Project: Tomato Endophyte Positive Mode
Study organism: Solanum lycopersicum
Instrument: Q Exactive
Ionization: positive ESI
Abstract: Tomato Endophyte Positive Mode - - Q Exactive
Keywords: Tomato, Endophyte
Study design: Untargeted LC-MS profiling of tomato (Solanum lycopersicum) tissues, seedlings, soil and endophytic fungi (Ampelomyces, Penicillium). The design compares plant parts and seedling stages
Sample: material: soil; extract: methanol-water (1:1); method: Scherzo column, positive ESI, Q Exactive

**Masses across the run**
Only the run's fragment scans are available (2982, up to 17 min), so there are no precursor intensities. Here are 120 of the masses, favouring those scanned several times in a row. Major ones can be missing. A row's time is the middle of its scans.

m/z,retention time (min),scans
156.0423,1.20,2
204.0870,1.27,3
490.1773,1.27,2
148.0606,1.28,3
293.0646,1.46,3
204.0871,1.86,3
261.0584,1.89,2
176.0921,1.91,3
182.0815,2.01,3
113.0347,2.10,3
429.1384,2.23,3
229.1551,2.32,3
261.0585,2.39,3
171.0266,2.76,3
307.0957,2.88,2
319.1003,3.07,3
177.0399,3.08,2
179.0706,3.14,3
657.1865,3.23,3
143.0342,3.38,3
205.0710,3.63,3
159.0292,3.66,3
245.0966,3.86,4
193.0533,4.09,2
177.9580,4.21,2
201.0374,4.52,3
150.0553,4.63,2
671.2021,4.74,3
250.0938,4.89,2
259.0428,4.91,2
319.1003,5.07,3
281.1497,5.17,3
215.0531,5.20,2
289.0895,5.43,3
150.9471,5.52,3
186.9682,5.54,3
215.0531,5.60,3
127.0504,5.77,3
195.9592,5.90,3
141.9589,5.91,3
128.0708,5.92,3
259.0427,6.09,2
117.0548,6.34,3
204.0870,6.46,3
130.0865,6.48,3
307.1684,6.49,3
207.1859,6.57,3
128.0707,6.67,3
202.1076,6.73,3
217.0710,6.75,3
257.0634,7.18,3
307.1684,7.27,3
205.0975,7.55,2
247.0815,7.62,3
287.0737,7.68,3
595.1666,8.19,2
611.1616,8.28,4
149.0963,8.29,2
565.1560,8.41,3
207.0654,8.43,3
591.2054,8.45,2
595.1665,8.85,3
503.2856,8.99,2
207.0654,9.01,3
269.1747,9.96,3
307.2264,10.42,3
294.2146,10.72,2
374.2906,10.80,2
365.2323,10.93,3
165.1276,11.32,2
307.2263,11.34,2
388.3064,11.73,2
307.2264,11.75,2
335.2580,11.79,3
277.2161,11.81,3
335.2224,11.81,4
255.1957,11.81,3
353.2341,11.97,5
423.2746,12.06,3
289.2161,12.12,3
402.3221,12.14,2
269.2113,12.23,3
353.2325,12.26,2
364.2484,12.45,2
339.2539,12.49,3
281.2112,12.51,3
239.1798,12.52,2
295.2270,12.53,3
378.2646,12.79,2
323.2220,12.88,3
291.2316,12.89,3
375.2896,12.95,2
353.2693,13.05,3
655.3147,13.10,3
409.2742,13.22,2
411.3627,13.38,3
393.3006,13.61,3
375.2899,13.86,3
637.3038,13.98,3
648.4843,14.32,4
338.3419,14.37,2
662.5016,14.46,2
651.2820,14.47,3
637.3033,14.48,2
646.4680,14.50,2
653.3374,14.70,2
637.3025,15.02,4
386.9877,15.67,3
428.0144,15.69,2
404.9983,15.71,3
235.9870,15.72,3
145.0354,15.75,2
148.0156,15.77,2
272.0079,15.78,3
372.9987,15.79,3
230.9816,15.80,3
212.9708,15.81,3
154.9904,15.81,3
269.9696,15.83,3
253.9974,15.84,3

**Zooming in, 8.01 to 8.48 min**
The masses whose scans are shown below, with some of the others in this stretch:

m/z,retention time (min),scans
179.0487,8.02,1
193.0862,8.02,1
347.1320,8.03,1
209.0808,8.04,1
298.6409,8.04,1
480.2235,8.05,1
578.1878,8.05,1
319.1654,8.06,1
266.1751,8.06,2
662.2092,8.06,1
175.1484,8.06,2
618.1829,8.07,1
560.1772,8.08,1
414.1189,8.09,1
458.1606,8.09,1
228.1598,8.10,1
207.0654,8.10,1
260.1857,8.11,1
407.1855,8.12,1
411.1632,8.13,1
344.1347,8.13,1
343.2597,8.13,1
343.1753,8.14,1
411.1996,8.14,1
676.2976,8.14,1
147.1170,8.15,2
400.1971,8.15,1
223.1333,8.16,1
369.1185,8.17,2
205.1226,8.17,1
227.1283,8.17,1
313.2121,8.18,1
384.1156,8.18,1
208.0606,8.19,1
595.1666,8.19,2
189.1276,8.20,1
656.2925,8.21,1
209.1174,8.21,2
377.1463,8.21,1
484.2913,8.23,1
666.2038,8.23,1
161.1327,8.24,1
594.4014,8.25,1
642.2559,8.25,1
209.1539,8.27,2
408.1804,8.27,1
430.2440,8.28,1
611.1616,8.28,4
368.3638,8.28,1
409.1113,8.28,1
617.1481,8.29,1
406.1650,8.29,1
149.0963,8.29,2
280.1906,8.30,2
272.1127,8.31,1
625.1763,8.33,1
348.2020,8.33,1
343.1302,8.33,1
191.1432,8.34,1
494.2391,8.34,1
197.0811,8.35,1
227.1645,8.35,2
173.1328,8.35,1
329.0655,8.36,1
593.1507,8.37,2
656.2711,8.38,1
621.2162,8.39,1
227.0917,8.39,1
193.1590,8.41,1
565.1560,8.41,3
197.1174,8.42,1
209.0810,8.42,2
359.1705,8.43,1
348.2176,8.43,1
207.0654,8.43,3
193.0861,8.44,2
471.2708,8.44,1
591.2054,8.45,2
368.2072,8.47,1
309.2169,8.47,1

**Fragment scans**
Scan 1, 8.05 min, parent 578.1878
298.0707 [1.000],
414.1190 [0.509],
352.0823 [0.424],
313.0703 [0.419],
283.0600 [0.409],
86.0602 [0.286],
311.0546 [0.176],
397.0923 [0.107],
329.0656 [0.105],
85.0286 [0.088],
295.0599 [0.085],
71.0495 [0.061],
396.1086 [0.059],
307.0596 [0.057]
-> Composition C27H32NO13+; not identified further.
Assigned peaks: 414.1190 C21H20NO8+ (C6H12O5 lost) | 397.0923 C21H17O8+ (C6H15NO5 lost) | 396.1086 C21H18NO7+ (C6H14O6 lost) | 352.0823 C19H14NO6+ | 329.0656 C17H13O7+ | 313.0703 C17H13O6+ | 311.0546 C17H11O6+ | 307.0596 C18H11O5+ | 298.0707 C16H12NO5+ | 295.0599 C17H11O5+ | 283.0600 C16H11O5+ | 86.0602 C4H8NO+ | 85.0286 C4H5O2+ | 71.0495 C4H7O+

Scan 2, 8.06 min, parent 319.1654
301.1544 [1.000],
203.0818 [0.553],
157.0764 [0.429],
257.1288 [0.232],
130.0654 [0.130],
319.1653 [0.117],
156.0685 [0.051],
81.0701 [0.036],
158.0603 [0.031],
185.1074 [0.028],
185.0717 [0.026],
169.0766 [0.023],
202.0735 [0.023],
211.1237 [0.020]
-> C17H23N2O4+; most likely C17H22N2O4 as [M+H]+. No structure assigned.
Assigned peaks: 319.1653 C17H23N2O4+ (precursor) | 301.1544 C17H21N2O3+ (H2O lost) | 257.1288 C15H17N2O2+ (C2H6O2 lost) | 203.0818 C11H11N2O2+ (C6H12O2 lost) | 157.0764 C10H9N2+ (C7H14O4 lost) | 130.0654 C9H8N+ (C8H15NO4 lost)

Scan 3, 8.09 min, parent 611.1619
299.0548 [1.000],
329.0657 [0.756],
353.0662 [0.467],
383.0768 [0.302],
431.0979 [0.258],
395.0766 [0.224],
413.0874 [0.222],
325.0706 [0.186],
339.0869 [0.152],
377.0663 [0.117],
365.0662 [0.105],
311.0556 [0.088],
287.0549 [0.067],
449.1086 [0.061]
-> Composition C27H31O16+; not identified further. Class: Flavonoids.
Assigned peaks: 449.1086 C21H21O11+ (C6H10O5 lost) | 431.0979 C21H19O10+ (C6H12O6 lost) | 413.0874 C21H17O9+ (C6H14O7 lost) | 383.0768 C20H15O8+ | 353.0662 C19H13O7+ | 339.0869 C19H15O6+ | 329.0657 C17H13O7+ | 325.0706 C18H13O6+ | 311.0556 C17H11O6+ | 299.0548 C16H11O6+ | 287.0549 C15H11O6+

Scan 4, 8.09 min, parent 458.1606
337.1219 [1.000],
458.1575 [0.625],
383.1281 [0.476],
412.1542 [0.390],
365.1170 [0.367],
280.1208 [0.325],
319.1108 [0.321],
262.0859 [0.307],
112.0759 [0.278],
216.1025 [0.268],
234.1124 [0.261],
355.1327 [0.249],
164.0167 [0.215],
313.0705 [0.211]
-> Mass differences fit CH2O2 to 412.1542, C2H5NO2 to 383.1281. Tentative formulas, best first: C19H28N3O8S+, score 0.73. The first would be C19H27N3O8S as [M+H]+. Under C19H28N3O8S+: assigned ions: 412.1542 C18H26N3O6S+, 383.1281 C17H23N2O6S+, 365.1170 C17H21N2O5S+, 355.1327 C16H23N2O5S+, 337.1219 C16H21N2O4S+, 319.1108 C16H19N2O3S+, 280.1208 C11H22NO5S+, 234.1124 C13H16NO3+, 216.1025 C13H14NO2+, 164.0167 C8H6NOS+, 112.0759 C6H10NO+. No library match.

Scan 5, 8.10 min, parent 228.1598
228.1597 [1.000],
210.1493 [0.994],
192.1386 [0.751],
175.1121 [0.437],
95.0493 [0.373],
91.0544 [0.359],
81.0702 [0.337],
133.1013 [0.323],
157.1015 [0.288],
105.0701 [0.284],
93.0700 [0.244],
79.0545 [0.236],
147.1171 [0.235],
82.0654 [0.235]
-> Composition C12H22NO3+; not identified further.
Assigned peaks: 228.1597 C12H22NO3+ (precursor) | 210.1493 C12H20NO2+ (H2O lost) | 192.1386 C12H18NO+ (2 H2O lost) | 175.1121 C12H15O+ (2 H2O + NH3 lost) | 157.1015 C12H13+ | 147.1171 C11H15+ | 133.1013 C10H13+ | 105.0701 C8H9+ | 95.0493 C6H7O+ (C6H15NO2 lost) | 93.0700 C7H9+ (C5H13NO3 lost) | 91.0544 C7H7+ | 82.0654 C5H8N+ (C7H14O3 lost) | 81.0702 C6H9+ (C6H13NO3 lost) | 79.0545 C6H7+ (C6H15NO3 lost)

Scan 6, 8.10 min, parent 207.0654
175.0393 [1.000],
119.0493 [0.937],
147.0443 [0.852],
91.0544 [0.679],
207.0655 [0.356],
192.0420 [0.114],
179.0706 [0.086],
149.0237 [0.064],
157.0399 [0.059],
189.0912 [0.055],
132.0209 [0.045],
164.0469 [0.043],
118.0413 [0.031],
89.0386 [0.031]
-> Composition C11H11O4+; not identified further. Class: Cinnamic acids and derivatives.
Assigned peaks: 207.0655 C11H11O4+ (precursor) | 192.0420 C10H8O4+• | 179.0706 C10H11O3+ (CO lost) | 175.0393 C10H7O3+ (CH4O lost) | 149.0237 C8H5O3+ (C3H6O lost) | 147.0443 C9H7O2+ (C2H4O2 lost) | 119.0493 C8H7O+ (C3H4O3 lost) | 91.0544 C7H7+ (C4H4O4 lost)

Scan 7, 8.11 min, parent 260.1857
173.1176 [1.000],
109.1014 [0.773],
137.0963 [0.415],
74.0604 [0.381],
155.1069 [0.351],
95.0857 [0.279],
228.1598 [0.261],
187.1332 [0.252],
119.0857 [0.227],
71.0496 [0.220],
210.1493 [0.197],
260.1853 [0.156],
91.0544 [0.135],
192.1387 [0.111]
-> Ion formula probably C13H26NO4+.
Assigned peaks: 260.1853 C13H26NO4+ (precursor) | 228.1598 C12H22NO3+ (CH4O lost) | 210.1493 C12H20NO2+ | 192.1387 C12H18NO+ | 187.1332 C10H19O3+ (C3H7NO lost) | 173.1176 C9H17O3+ (C4H9NO lost) | 155.1069 C9H15O2+ (C4H11NO2 lost) | 137.0963 C9H13O+ | 119.0857 C9H11+ | 109.1014 C8H13+ (C5H13NO4 lost) | 95.0857 C7H11+ (C6H15NO4 lost) | 91.0544 C7H7+ | 74.0604 C3H8NO+ (C10H18O3 lost) | 71.0496 C4H7O+ (C9H19NO3 lost)

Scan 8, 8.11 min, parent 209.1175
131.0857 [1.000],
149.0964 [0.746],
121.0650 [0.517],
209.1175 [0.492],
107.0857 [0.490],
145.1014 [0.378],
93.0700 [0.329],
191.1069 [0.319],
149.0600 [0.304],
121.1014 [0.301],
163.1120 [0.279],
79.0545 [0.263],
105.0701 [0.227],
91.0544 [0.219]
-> Composition C12H17O3+; not identified further.
Assigned peaks: 209.1175 C12H17O3+ (precursor) | 191.1069 C12H15O2+ (H2O lost) | 163.1120 C11H15O+ (CH2O2 lost) | 149.0964 C10H13O+ (C2H4O2 lost) | 149.0600 C9H9O2+ (C3H8O lost) | 145.1014 C11H13+ (CH2O2 + H2O lost) | 131.0857 C10H11+ (C2H6O3 lost) | 121.1014 C9H13+ (C3H4O3 lost) | 121.0650 C8H9O+ (C4H8O2 lost) | 107.0857 C8H11+ (C4H6O3 lost) | 105.0701 C8H9+ (C4H8O3 lost) | 93.0700 C7H9+ (C5H8O3 lost) | 91.0544 C7H7+ (C5H10O3 lost) | 79.0545 C6H7+ (C6H10O3 lost)

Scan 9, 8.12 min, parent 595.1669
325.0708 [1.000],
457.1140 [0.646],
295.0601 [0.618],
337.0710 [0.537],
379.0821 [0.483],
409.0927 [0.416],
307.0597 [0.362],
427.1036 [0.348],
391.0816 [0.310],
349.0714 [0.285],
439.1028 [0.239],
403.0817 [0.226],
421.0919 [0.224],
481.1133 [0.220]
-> [M+H]+, C27H30O15, O=c1cc(-c2ccc(O)cc2)oc2c(C3OC(CO)C(O)C(O)C3O)c(O)c(C3OC(CO)C(O)C(O)C3O)c(O)c12, Vicenin 2 [level 2] Could also be 5,7-dihydroxy-3-(4-hydroxyphenyl)-6,8-bis[3,4,5-trihydroxy-6-(hydroxymethyl)oxan-2-yl]chromen-4-one (O=c1c(-c2ccc(O)cc2)coc2c(C3OC(CO)C(O)C(O)C3O)c(O)c(C3OC(CO)C(O)C(O)C3O)c(O)c12).
Assigned peaks: 481.1133 C25H21O10+ | 457.1140 C23H21O10+ (C4H10O5 lost) | 427.1036 C22H19O9+ (C5H12O6 lost) | 337.0710 C19H13O6+ | 325.0708 C18H13O6+ | 307.0597 C18H11O5+ | 295.0601 C17H11O5+

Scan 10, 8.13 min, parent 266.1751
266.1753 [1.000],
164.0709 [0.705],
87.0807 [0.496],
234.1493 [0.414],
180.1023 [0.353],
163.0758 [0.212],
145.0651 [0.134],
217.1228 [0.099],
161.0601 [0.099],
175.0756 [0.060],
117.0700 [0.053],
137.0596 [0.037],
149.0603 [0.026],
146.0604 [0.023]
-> C15H24NO3+; most likely C15H23NO3 as [M+H]+. No structure assigned.
Assigned peaks: 266.1753 C15H24NO3+ (precursor) | 234.1493 C14H20NO2+ (CH4O lost) | 217.1228 C14H17O2+ | 180.1023 C10H14NO2+ (C5H10O lost) | 164.0709 C9H10NO2+ (C6H14O lost) | 163.0758 C10H11O2+ (C5H13NO lost) | 145.0651 C10H9O+ | 137.0596 C8H9O2+ (C7H15NO lost) | 117.0700 C9H9+ (C6H15NO3 lost) | 87.0807 C5H11O+ (C10H13NO2 lost)

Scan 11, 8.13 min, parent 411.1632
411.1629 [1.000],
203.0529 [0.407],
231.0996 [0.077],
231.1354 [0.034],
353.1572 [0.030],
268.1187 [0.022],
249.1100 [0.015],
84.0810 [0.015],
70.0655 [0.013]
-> C18H28NaO9+; most likely C18H28O9 as [M+Na]+. No structure assigned.
Chance of each structure for C18H28O9 [M+Na]+: 0.10 beta-Glucopyranosyl-11-hydroxyjasmonic acid, CC(C=CCC1C(=O)CCC1CC(=O)O)OC1OC(CO)C(O)C(O)C1O | 0.08 CC=CC(CC1C(=O)CCC1CC(=O)O)OC1OC(CO)C(O)C(O)C1O | 0.82 other
Assigned peaks: 411.1629 C18H28NaO9+ (precursor) | 353.1572 C16H26NaO7+ (C2H2O2 lost) | 231.1354 C13H20NaO2+ (C5H8O7 lost) | 231.0996 C12H16NaO3+ (C6H12O6 lost) | 203.0529 C6H12NaO6+

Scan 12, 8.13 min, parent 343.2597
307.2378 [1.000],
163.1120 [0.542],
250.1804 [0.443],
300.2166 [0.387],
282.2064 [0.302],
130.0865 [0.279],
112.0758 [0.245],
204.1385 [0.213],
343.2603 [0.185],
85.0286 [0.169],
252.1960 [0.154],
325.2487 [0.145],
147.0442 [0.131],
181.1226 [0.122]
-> C18H35N2O4+; most likely C18H34N2O4 as [M+H]+. No structure assigned.
Assigned peaks: 343.2603 C18H35N2O4+ (precursor) | 325.2487 C18H33N2O3+ (H2O lost) | 307.2378 C18H31N2O2+ (2 H2O lost) | 300.2166 C16H30NO4+ (C2H5N lost) | 282.2064 C16H28NO3+ (C2H7NO lost) | 252.1960 C15H26NO2+ (C3H9NO2 lost) | 250.1804 C15H24NO2+ | 181.1226 C11H17O2+ (C7H18N2O2 lost) | 163.1120 C11H15O+ | 147.0442 C9H7O2+ | 130.0865 C6H12NO2+ | 112.0758 C6H10NO+ | 85.0286 C4H5O2+

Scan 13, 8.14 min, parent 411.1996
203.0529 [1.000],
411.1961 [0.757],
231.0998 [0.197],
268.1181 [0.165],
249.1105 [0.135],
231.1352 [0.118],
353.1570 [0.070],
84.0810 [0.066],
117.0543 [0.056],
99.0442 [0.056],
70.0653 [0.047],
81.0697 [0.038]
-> C19H32NaO8+; most likely C19H32O8 as [M+Na]+. No structure assigned.
Assigned peaks: 411.1961 C19H32NaO8+ (precursor) | 353.1570 C16H26NaO7+ (C3H6O lost) | 249.1105 C12H18NaO4+ (C7H14O4 lost) | 231.1352 C13H20NaO2+ (C6H12O6 lost) | 231.0998 C12H16NaO3+ (C7H16O5 lost) | 203.0529 C6H12NaO6+ | 117.0543 C5H9O3+ | 99.0442 C5H7O2+

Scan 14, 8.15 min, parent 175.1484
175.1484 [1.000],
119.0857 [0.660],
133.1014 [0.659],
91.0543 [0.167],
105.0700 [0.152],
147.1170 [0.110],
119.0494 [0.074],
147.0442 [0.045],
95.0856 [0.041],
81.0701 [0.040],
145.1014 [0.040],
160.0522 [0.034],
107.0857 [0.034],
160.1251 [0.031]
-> Composition C13H19+; not identified further.
Chance of each structure for C13H20O [M+H-H2O]+: 0.12 2,5,5-trimethyl-1,3,6,7-tetrahydronaphthalen-2-ol, CC1(O)CC=C2C(=CCCC2(C)C)C1 | 0.03 CC1=CC2=CC(O)CC(C)(C)C2CC1 (in silico) | 0.85 other
Assigned peaks: 175.1484 C13H19+ (precursor) | 147.1170 C11H15+ (C2H4 lost) | 145.1014 C11H13+ (C2H6 lost) | 133.1014 C10H13+ (C3H6 lost) | 119.0857 C9H11+ (C4H8 lost) | 107.0857 C8H11+ (C5H8 lost) | 105.0700 C8H9+ (C5H10 lost) | 95.0856 C7H11+ (C6H8 lost) | 91.0543 C7H7+ (C6H12 lost) | 81.0701 C6H9+ (C7H10 lost)

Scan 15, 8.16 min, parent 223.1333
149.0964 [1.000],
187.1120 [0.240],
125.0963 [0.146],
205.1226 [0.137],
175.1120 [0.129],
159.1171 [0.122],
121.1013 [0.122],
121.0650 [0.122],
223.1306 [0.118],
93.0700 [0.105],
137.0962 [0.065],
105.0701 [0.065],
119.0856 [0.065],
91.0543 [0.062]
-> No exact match. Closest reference: 9-Epiblumenol B, CC1=CC(=O)CC(C)(C)C1(O)CCC(C)O ([M+H-H2O]+ 209.1536), shifted by +13.9793 (+O -H2). 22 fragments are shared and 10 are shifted. Ion formula C13H19O3+. The scaffold is a hypothesis.
Assigned peaks: 205.1226 C13H17O2+ (H2O lost) | 187.1120 C13H15O+ (2 H2O lost) | 149.0964 C10H13O+ (C3H6O2 lost) | 137.0962 C9H13O+ (C4H6O2 lost) | 125.0963 C8H13O+ (C5H6O2 lost) | 121.1013 C9H13+ (C4H6O3 lost) | 121.0650 C8H9O+ (C5H10O2 lost) | 119.0856 C9H11+ (C4H8O3 lost) | 105.0701 C8H9+ (C5H10O3 lost) | 93.0700 C7H9+ (C6H10O3 lost) | 91.0543 C7H7+ (C6H12O3 lost)

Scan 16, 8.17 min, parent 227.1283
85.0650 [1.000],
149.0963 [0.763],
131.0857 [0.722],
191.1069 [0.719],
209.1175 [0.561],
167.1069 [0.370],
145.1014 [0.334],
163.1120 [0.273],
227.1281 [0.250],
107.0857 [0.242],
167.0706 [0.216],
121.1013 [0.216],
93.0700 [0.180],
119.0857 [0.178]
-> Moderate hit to 12-hydroxyjasmonic acid, O=C(O)CC1CCC(=O)C1CC=CCCO; C12H18O4 as [M+H]+. The formula is firmer than the structure.
Assigned peaks: 227.1281 C12H19O4+ (precursor) | 209.1175 C12H17O3+ (H2O lost) | 191.1069 C12H15O2+ (2 H2O lost) | 167.1069 C10H15O2+ (C2H4O2 lost) | 167.0706 C9H11O3+ (C3H8O lost) | 163.1120 C11H15O+ (CH2O2 + H2O lost) | 149.0963 C10H13O+ (C2H6O3 lost) | 145.1014 C11H13+ | 131.0857 C10H11+ | 121.1013 C9H13+ (C3H6O4 lost) | 119.0857 C9H11+ (C3H8O4 lost) | 107.0857 C8H11+ (C4H8O4 lost) | 93.0700 C7H9+ (C5H10O4 lost) | 85.0650 C5H9O+ (C7H10O3 lost)

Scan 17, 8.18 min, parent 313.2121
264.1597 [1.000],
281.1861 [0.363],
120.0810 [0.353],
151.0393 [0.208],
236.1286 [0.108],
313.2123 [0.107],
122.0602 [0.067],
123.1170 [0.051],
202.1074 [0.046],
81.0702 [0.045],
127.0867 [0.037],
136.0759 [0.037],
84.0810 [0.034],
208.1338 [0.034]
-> Ion C16H29N2O4+; neutral C16H28N2O4, RDBE 4; structure open.
Assigned peaks: 313.2123 C16H29N2O4+ (precursor) | 281.1861 C15H25N2O3+ (CH4O lost) | 264.1597 C15H22NO3+ | 236.1286 C13H18NO3+ | 202.1074 C9H16NO4+ (C7H13N lost) | 151.0393 C8H7O3+ | 123.1170 C9H15+ (C7H14N2O4 lost) | 122.0602 C7H8NO+ (C9H21NO3 lost) | 120.0810 C8H10N+ (C8H19NO4 lost) | 81.0702 C6H9+

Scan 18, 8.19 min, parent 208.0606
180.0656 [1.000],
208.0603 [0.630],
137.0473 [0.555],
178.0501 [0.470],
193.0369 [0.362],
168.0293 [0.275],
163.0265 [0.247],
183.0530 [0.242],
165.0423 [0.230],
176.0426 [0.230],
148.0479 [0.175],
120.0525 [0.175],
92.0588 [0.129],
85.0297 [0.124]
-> C10H10NO4+; most likely C10H9NO4 as [M+H]+. No structure assigned.
Chance of each structure for C10H9NO4 [M+H]+: 0.08 4,6-dimethoxy-1H-indole-2,3-dione, COc1cc2c(c(OC)c1)C(=O)C(=O)N2 | 0.05 4,5-dimethoxy-1H-indole-2,3-dione, COc1ccc2c(c1OC)C(=O)C(=O)N2 | 0.87 other
Assigned peaks: 208.0603 C10H10NO4+ (precursor) | 193.0369 C9H7NO4+• | 183.0530 C8H9NO4+• | 180.0656 C9H10NO3+ (CO lost) | 178.0501 C9H8NO3+ (CH2O lost) | 168.0293 C7H6NO4+ (C3H4 lost) | 165.0423 C8H7NO3+• | 163.0265 C8H5NO3+• | 137.0473 C7H7NO2+•

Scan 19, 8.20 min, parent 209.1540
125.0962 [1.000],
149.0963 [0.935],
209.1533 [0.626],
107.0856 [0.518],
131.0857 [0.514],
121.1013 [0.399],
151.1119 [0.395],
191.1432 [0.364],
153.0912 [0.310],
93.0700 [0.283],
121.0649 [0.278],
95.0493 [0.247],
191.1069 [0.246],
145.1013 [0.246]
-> Composition C13H21O2+; not identified further.
Assigned peaks: 209.1533 C13H21O2+ (precursor) | 191.1432 C13H19O+ (H2O lost) | 153.0912 C9H13O2+ (C4H8 lost) | 151.1119 C10H15O+ (C3H6O lost) | 149.0963 C10H13O+ (C3H8O lost) | 145.1013 C11H13+ | 131.0857 C10H11+ | 125.0962 C8H13O+ (C5H8O lost) | 121.1013 C9H13+ (C4H8O2 lost) | 121.0649 C8H9O+ (C5H12O lost) | 107.0856 C8H11+ (C5H10O2 lost) | 95.0493 C6H7O+ (C7H14O lost) | 93.0700 C7H9+ (C6H12O2 lost)

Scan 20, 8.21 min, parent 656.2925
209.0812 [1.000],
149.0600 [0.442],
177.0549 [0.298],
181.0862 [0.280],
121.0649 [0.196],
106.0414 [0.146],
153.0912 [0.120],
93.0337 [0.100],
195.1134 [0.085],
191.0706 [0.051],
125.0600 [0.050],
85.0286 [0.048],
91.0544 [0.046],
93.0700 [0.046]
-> Composition C31H46NO14+; not identified further.
Assigned peaks: 209.0812 C11H13O4+ | 191.0706 C11H11O3+ | 181.0862 C10H13O3+ | 177.0549 C10H9O3+ | 153.0912 C9H13O2+ | 149.0600 C9H9O2+ | 125.0600 C7H9O2+ | 121.0649 C8H9O+ | 106.0414 C7H6O+• | 93.0700 C7H9+ | 93.0337 C6H5O+ | 91.0544 C7H7+ | 85.0286 C4H5O2+

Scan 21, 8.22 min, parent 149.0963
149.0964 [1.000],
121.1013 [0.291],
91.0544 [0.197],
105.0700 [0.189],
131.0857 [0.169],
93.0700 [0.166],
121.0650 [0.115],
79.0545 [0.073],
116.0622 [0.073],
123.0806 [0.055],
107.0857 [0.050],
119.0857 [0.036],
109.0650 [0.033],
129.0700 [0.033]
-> Composition C10H13O+; not identified further.
Assigned peaks: 149.0964 C10H13O+ (precursor) | 131.0857 C10H11+ (H2O lost) | 123.0806 C8H11O+ (C2H2 lost) | 121.1013 C9H13+ (CO lost) | 121.0650 C8H9O+ (C2H4 lost) | 119.0857 C9H11+ (CH2O lost) | 116.0622 C9H8+• | 109.0650 C7H9O+ (C3H4 lost) | 107.0857 C8H11+ (C2H2O lost) | 105.0700 C8H9+ (C2H4O lost) | 93.0700 C7H9+ (C3H4O lost) | 91.0544 C7H7+ (C3H6O lost) | 79.0545 C6H7+ (C4H6O lost)

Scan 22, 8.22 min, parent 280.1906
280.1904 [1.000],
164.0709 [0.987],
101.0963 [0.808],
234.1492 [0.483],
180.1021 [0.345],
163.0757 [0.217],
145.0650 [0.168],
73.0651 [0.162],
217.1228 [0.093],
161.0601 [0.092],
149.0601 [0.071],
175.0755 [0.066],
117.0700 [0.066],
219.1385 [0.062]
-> C16H26NO3+; most likely C16H25NO3 as [M+H]+. No structure assigned.
Chance of each structure for C16H25NO3 [M+H]+: 0.11 CCOC(CC1NCCc2cc(O)c(O)cc21)C(C)C (in silico) | 0.89 other
Assigned peaks: 280.1904 C16H26NO3+ (precursor) | 234.1492 C14H20NO2+ (C2H6O lost) | 219.1385 C14H19O2+ (C2H7NO lost) | 217.1228 C14H17O2+ | 180.1021 C10H14NO2+ (C6H12O lost) | 164.0709 C9H10NO2+ (C7H16O lost) | 163.0757 C10H11O2+ (C6H15NO lost) | 149.0601 C9H9O2+ (C7H17NO lost) | 145.0650 C10H9O+ | 117.0700 C9H9+ (C7H17NO3 lost) | 101.0963 C6H13O+ (C10H13NO2 lost) | 73.0651 C4H9O+

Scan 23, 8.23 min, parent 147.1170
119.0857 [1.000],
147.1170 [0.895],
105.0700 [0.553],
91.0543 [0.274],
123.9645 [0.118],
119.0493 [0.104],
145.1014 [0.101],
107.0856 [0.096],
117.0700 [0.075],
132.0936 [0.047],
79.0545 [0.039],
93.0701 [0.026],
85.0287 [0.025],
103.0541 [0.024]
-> Composition C11H15+; not identified further.
Assigned peaks: 147.1170 C11H15+ (precursor) | 119.0857 C9H11+ (C2H4 lost) | 117.0700 C9H9+ (C2H6 lost) | 107.0856 C8H11+ (C3H4 lost) | 105.0700 C8H9+ (C3H6 lost) | 91.0543 C7H7+ (C4H8 lost)

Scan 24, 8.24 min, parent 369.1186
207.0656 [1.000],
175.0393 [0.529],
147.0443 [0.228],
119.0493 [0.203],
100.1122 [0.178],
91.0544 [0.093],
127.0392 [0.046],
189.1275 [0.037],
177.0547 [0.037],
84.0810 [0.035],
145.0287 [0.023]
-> Composition C17H21O9+; not identified further.
Assigned peaks: 207.0656 C11H11O4+ (C6H10O5 lost) | 175.0393 C10H7O3+ (C7H14O6 lost) | 147.0443 C9H7O2+ | 127.0392 C6H7O3+ | 119.0493 C8H7O+ | 91.0544 C7H7+

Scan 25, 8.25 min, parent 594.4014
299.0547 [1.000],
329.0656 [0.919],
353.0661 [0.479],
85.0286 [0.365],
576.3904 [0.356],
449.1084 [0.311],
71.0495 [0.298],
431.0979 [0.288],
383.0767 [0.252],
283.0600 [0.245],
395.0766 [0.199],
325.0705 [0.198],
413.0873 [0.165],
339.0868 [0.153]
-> Composition C33H56NO8+; not identified further. A better scan would help confirm this. Some main peaks are unassigned, so the spectrum may be mixed.

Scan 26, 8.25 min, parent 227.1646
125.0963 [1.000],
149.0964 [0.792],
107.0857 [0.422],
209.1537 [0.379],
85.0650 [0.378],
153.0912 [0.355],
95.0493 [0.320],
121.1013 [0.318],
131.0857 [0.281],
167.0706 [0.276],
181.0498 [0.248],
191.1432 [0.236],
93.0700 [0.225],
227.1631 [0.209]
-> C13H23O3+; most likely C13H22O3 as [M+H]+. No structure assigned.
Assigned peaks: 227.1631 C13H23O3+ (precursor) | 209.1537 C13H21O2+ (H2O lost) | 191.1432 C13H19O+ (2 H2O lost) | 153.0912 C9H13O2+ (C4H10O lost) | 149.0964 C10H13O+ | 131.0857 C10H11+ | 125.0963 C8H13O+ (C5H10O2 lost) | 121.1013 C9H13+ (C4H10O3 lost) | 107.0857 C8H11+ (C5H12O3 lost) | 95.0493 C6H7O+ (C7H16O2 lost) | 93.0700 C7H9+ (C6H14O3 lost) | 85.0650 C5H9O+ (C8H14O2 lost)

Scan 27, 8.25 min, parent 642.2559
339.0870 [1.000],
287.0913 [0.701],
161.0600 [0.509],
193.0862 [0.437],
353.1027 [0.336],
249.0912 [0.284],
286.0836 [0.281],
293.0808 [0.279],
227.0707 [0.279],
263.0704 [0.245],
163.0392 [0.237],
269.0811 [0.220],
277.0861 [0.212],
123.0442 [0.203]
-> C33H40NO12+; most likely C33H36O12 as [M+NH4]+. No structure assigned.
Assigned peaks: 353.1027 C20H17O6+ | 339.0870 C19H15O6+ | 293.0808 C18H13O4+ | 287.0913 C16H15O5+ | 286.0836 C16H14O5+• | 277.0861 C18H13O3+ | 269.0811 C16H13O4+ | 263.0704 C17H11O3+ | 249.0912 C17H13O2+ | 227.0707 C14H11O3+ | 193.0862 C11H13O3+ | 163.0392 C9H7O3+ | 161.0600 C10H9O2+ | 123.0442 C7H7O2+

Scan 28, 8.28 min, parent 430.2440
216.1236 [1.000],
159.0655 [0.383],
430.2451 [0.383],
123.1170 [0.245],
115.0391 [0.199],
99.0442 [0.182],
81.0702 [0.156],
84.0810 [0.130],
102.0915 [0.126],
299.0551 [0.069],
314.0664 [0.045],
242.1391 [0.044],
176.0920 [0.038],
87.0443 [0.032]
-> Likely COC(=O)CCC(=O)OCCN1C(C)(C)CC(OC(=O)CCC(=O)OC)CC1(C)C (C21H35NO8, [M+H]+).
Chance of each structure for C21H35NO8 [M+H]+: 0.77 COC(=O)CCC(=O)OCCN1C(C)(C)CC(OC(=O)CCC(=O)OC)CC1(C)C | 0.23 other
Assigned peaks: 430.2451 C21H36NO8+ (precursor) | 242.1391 C12H20NO4+ (C9H16O4 lost) | 216.1236 C10H18NO4+ | 159.0655 C7H11O4+ from *CCOC(=O)CCC(=O)OC | 123.1170 C9H15+ | 115.0391 C5H7O3+ from *C(=O)CCC(=O)OC | 102.0915 C5H12NO+ | 99.0442 C5H7O2+ | 84.0810 C5H10N+ tetrahydropyridinium (piperidine type) | 81.0702 C6H9+

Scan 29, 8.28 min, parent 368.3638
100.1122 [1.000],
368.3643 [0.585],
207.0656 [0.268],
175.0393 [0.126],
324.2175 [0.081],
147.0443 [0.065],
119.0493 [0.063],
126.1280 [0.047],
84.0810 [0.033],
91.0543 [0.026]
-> C22H46N3O+; most likely C22H45N3O as [M+H]+. No structure assigned.
Chance of each structure for C22H45N3O [M+H]+: 0.20 C=CCCCCCCCC(=O)N(CCCCN(C)C)CCCCN(C)C (in silico) | 0.80 other
Assigned peaks: 368.3643 C22H46N3O+ (precursor) | 126.1280 C8H16N+ | 119.0493 C8H7O+ | 100.1122 C6H14N+

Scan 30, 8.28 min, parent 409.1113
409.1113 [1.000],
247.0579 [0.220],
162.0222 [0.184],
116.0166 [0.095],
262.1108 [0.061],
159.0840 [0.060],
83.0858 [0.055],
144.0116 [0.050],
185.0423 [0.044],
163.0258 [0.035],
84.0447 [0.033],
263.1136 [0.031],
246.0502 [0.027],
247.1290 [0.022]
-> C17H22NaO10+; most likely C17H22O10 as [M+Na]+. No structure assigned.

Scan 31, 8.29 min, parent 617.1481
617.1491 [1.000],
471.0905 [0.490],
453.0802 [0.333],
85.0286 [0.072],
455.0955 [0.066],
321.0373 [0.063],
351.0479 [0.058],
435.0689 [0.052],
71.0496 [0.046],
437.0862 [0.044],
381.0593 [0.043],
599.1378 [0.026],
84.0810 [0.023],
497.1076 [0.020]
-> Likely 2''-O-rhamnosylisoorietin, CC1OC(OC2C(c3c(O)cc4oc(-c5ccc(O)c(O)c5)cc(=O)c4c3O)OC(CO)C(O)C2O)C(O)C(O)C1O or a close isomer (C27H30O15, [M+Na]+).
Chance of each structure for C27H30O15 [M+Na]+: 0.26 2''-O-rhamnosylisoorietin, CC1OC(OC2C(c3c(O)cc4oc(-c5ccc(O)c(O)c5)cc(=O)c4c3O)OC(CO)C(O)C2O)C(O)C(O)C1O | 0.06 Orientin 2''-O-rhamnoside, CC1OC(OC2C(c3c(O)cc(O)c4c(=O)cc(-c5ccc(O)c(O)c5)oc34)OC(CO)C(O)C2O)C(O)C(O)C1O | 0.03 CC1OC(OC2C(c3c(O)cc(O)c4c(=O)c(O)c(-c5ccc(O)cc5)oc34)OC(CO)C(O)C2O)C(O)C(O)C1O | 0.65 other
Assigned peaks: 617.1491 C27H30NaO15+ (precursor) | 599.1378 C27H28NaO14+ (H2O lost) | 471.0905 C21H20NaO11+ (C6H10O4 lost) | 455.0955 C21H20NaO10+ (C6H10O5 lost) | 453.0802 C21H18NaO10+ (C6H12O5 lost) | 437.0862 C21H18NaO9+ (C6H12O6 lost) | 435.0689 C21H16NaO9+ (C6H14O6 lost) | 351.0479 C17H12NaO7+ | 321.0373 C16H10NaO6+ | 85.0286 C4H5O2+ | 71.0496 C4H7O+

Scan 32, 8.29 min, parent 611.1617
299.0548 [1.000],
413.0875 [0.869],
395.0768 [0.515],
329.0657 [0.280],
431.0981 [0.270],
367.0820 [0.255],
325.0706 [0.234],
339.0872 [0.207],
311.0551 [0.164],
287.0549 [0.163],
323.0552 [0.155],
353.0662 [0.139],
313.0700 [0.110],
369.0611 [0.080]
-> Composition C27H31O16+; not identified further.
Assigned peaks: 431.0981 C21H19O10+ (C6H12O6 lost) | 413.0875 C21H17O9+ (C6H14O7 lost) | 369.0611 C19H13O8+ | 367.0820 C20H15O7+ | 353.0662 C19H13O7+ | 339.0872 C19H15O6+ | 329.0657 C17H13O7+ | 325.0706 C18H13O6+ | 323.0552 C18H11O6+ | 313.0700 C17H13O6+ | 311.0551 C17H11O6+ | 299.0548 C16H11O6+ | 287.0549 C15H11O6+

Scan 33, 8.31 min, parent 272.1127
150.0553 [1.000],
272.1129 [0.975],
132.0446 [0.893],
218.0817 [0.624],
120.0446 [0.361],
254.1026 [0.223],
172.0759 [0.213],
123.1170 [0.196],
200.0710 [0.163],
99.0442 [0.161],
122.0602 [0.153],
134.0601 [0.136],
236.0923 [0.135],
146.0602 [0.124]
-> Tentatively O=C(O)c1ccccc1NCC(O)C(O)C(O)CO (C12H17NO6, [M+H]+). Class: Benzene and substituted derivatives.
Chance of each structure for C12H17NO6 [M+H]+: 0.70 O=C(O)c1ccccc1NCC(O)C(O)C(O)CO | 0.30 other
Assigned peaks: 272.1129 C12H18NO6+ (precursor) | 254.1026 C12H16NO5+ (H2O lost) | 236.0923 C12H14NO4+ (2 H2O lost) | 218.0817 C12H12NO3+ (3 H2O lost) | 200.0710 C12H10NO2+ | 172.0759 C11H10NO+ | 150.0553 C8H8NO2+ (C4H10O4 lost) | 146.0602 C9H8NO+ | 134.0601 C8H8NO+ (C4H10O5 lost) | 132.0446 C8H6NO+ | 123.1170 C9H15+ (C3H3NO6 lost) | 122.0602 C7H8NO+ (C5H10O5 lost) | 120.0446 C7H6NO+ (C5H12O5 lost) | 99.0442 C5H7O2+ (C7H11NO4 lost)

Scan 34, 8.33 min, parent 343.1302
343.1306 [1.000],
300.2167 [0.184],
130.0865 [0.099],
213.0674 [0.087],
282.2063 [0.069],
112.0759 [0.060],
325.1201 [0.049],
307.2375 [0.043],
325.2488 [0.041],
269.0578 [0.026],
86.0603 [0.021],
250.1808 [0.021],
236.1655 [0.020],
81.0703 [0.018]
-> Mass differences fit H2O to 325.1201. Fragments with one fitting formula: 130.0865 C6H12NO2+, 112.0759 C6H10NO+, 86.0603 C4H8NO+, 81.0703 C6H9+. No formula scored well. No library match.

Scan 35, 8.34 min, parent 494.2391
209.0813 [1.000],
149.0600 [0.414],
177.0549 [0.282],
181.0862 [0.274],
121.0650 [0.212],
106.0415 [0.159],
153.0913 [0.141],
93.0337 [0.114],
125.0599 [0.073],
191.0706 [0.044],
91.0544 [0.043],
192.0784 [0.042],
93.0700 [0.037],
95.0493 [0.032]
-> C25H36NO9+; most likely C25H32O9 as [M+NH4]+. No structure assigned.
Chance of each structure for C25H32O9 [M+NH4]+: 0.12 COc1cc(C(OC(C)=O)C(C)Oc2c(OC)cc(C=CCO)cc2OC)cc(OC)c1OC | 0.88 other
Assigned peaks: 209.0813 C11H13O4+ | 191.0706 C11H11O3+ | 181.0862 C10H13O3+ | 177.0549 C10H9O3+ | 153.0913 C9H13O2+ | 149.0600 C9H9O2+ | 125.0599 C7H9O2+ | 121.0650 C8H9O+ | 106.0415 C7H6O+• | 93.0337 C6H5O+ | 91.0544 C7H7+

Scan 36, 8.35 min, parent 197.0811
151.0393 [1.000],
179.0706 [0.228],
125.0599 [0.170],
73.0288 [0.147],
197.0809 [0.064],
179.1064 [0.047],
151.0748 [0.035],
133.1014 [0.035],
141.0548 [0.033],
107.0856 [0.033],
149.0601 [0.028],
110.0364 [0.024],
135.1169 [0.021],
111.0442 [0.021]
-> Tentatively beta-Hydroxypropiovanillone, COc1cc(C(=O)CCO)ccc1O (C10H12O4, [M+H]+).
Chance of each structure for C10H12O4 [M+H]+: 0.57 beta-Hydroxypropiovanillone, COc1cc(C(=O)CCO)ccc1O | 0.03 3-hydroxy-1-(3-hydroxy-4-methoxyphenyl)propan-1-one, COc1ccc(C(=O)CCO)cc1O | 0.40 other
Assigned peaks: 197.0809 C10H13O4+ (precursor) | 179.0706 C10H11O3+ (H2O lost) | 151.0393 C8H7O3+ (C2H6O lost) | 125.0599 C7H9O2+ (C3H4O2 lost) | 73.0288 C3H5O2+ (C7H8O2 lost)

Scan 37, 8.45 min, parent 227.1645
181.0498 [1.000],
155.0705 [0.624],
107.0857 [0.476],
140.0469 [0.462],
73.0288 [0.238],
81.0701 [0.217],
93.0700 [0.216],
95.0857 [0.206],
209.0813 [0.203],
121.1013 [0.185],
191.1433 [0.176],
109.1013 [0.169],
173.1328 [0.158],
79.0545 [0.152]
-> C13H23O3+; most likely C13H22O3 as [M+H]+. No structure assigned.
Assigned peaks: 191.1433 C13H19O+ (2 H2O lost) | 173.1328 C13H17+ (3 H2O lost) | 155.0705 C8H11O3+ (C5H12 lost) | 121.1013 C9H13+ (C4H10O3 lost) | 109.1013 C8H13+ (C5H10O3 lost) | 107.0857 C8H11+ (C5H12O3 lost) | 95.0857 C7H11+ (C6H12O3 lost) | 93.0700 C7H9+ (C6H14O3 lost) | 81.0701 C6H9+ (C7H14O3 lost) | 79.0545 C6H7+ (C7H16O3 lost) | 73.0288 C3H5O2+ (C10H18O lost)

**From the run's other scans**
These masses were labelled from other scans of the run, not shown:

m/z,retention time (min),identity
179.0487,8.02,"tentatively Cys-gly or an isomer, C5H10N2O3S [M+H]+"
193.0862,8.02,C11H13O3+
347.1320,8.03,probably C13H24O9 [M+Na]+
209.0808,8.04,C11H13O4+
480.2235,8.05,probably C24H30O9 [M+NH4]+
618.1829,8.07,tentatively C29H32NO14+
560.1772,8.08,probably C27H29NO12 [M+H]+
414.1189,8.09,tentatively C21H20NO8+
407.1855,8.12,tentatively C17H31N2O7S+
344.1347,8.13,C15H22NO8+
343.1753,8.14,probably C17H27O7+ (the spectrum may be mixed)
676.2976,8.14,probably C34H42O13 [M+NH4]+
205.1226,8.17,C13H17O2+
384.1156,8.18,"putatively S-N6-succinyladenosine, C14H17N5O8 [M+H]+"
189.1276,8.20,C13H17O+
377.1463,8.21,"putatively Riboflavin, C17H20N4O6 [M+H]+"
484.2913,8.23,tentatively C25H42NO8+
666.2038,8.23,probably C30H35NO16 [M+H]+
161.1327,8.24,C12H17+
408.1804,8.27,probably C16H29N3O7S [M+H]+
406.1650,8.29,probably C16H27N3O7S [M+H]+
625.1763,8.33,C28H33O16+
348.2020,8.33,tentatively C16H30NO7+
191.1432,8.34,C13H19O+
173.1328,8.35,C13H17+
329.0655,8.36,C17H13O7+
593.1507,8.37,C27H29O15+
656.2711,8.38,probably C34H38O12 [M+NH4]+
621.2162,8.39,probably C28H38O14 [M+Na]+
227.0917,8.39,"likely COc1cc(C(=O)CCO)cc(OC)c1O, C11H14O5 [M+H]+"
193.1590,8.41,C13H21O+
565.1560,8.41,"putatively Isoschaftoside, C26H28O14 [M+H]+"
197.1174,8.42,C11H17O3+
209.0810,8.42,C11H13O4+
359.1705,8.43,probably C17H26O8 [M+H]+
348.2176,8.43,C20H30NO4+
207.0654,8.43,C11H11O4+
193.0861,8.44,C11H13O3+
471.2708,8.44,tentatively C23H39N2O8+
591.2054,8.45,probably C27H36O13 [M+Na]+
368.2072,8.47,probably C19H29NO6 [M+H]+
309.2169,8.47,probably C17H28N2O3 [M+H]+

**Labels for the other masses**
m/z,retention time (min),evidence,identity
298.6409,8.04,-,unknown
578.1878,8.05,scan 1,C27H32NO13+
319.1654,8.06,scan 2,probably C17H22N2O4 [M+H]+
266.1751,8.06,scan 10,probably C15H23NO3 [M+H]+
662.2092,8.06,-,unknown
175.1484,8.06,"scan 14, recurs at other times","C13H19+ (perhaps background, or a peak's tail)"
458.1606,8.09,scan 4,unknown
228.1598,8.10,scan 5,C12H22NO3+
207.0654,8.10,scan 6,C11H11O4+
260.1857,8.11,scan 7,tentatively C13H26NO4+
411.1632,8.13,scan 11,probably C18H28O9 [M+Na]+
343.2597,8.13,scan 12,probably C18H34N2O4 [M+H]+
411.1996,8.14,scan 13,probably C19H32O8 [M+Na]+
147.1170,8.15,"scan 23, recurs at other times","C11H15+ (perhaps background, or a peak's tail)"
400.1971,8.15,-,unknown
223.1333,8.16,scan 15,C13H19O3+
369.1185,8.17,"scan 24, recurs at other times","C17H21O9+ (perhaps background, or a peak's tail)"
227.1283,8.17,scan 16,"tentatively 12-hydroxyjasmonic acid or an isomer, C12H18O4 [M+H]+"
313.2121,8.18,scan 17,C16H29N2O4+
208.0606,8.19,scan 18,probably C10H9NO4 [M+H]+
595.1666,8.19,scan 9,"putatively Vicenin 2 or an isomer, C27H30O15 [M+H]+"
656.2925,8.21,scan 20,C31H46NO14+
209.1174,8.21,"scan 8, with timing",probably [M+H-H2O]+ of the molecule that gives 227.1283 (tentatively 12-hydroxyjasmonic acid or an isomer)
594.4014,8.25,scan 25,probably C33H56NO8+ (the spectrum may be mixed)
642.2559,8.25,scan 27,probably C33H36O12 [M+NH4]+
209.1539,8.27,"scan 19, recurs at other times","C13H21O2+ (perhaps background, or a peak's tail)"
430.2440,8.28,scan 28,"likely COC(=O)CCC(=O)OCCN1C(C)(C)CC(OC(=O)CCC(=O)OC)CC1(C)C, C21H35NO8 [M+H]+, usually a lab contaminant"
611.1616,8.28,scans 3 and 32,C27H31O16+
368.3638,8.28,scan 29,probably C22H45N3O [M+H]+
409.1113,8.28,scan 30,probably C17H22O10 [M+Na]+
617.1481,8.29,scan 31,"likely 2''-O-rhamnosylisoorietin or an isomer, C27H30O15 [M+Na]+"
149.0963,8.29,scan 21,C10H13O+
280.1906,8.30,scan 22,probably C16H25NO3 [M+H]+
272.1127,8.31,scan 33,"tentatively O=C(O)c1ccccc1NCC(O)C(O)C(O)CO, C12H17NO6 [M+H]+"
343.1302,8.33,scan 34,unknown
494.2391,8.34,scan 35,probably C25H32O9 [M+NH4]+
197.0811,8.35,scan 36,"tentatively beta-Hydroxypropiovanillone, C10H12O4 [M+H]+"
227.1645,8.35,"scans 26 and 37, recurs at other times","probably C13H22O3 [M+H]+ (perhaps background, or a peak's tail)"

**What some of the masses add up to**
- At 8.17 min, 2 masses probably come from one molecule, tentatively 12-hydroxyjasmonic acid or an isomer (C12H18O4): 227.1283 [M+H]+ and 209.1174 [M+H-H2O]+.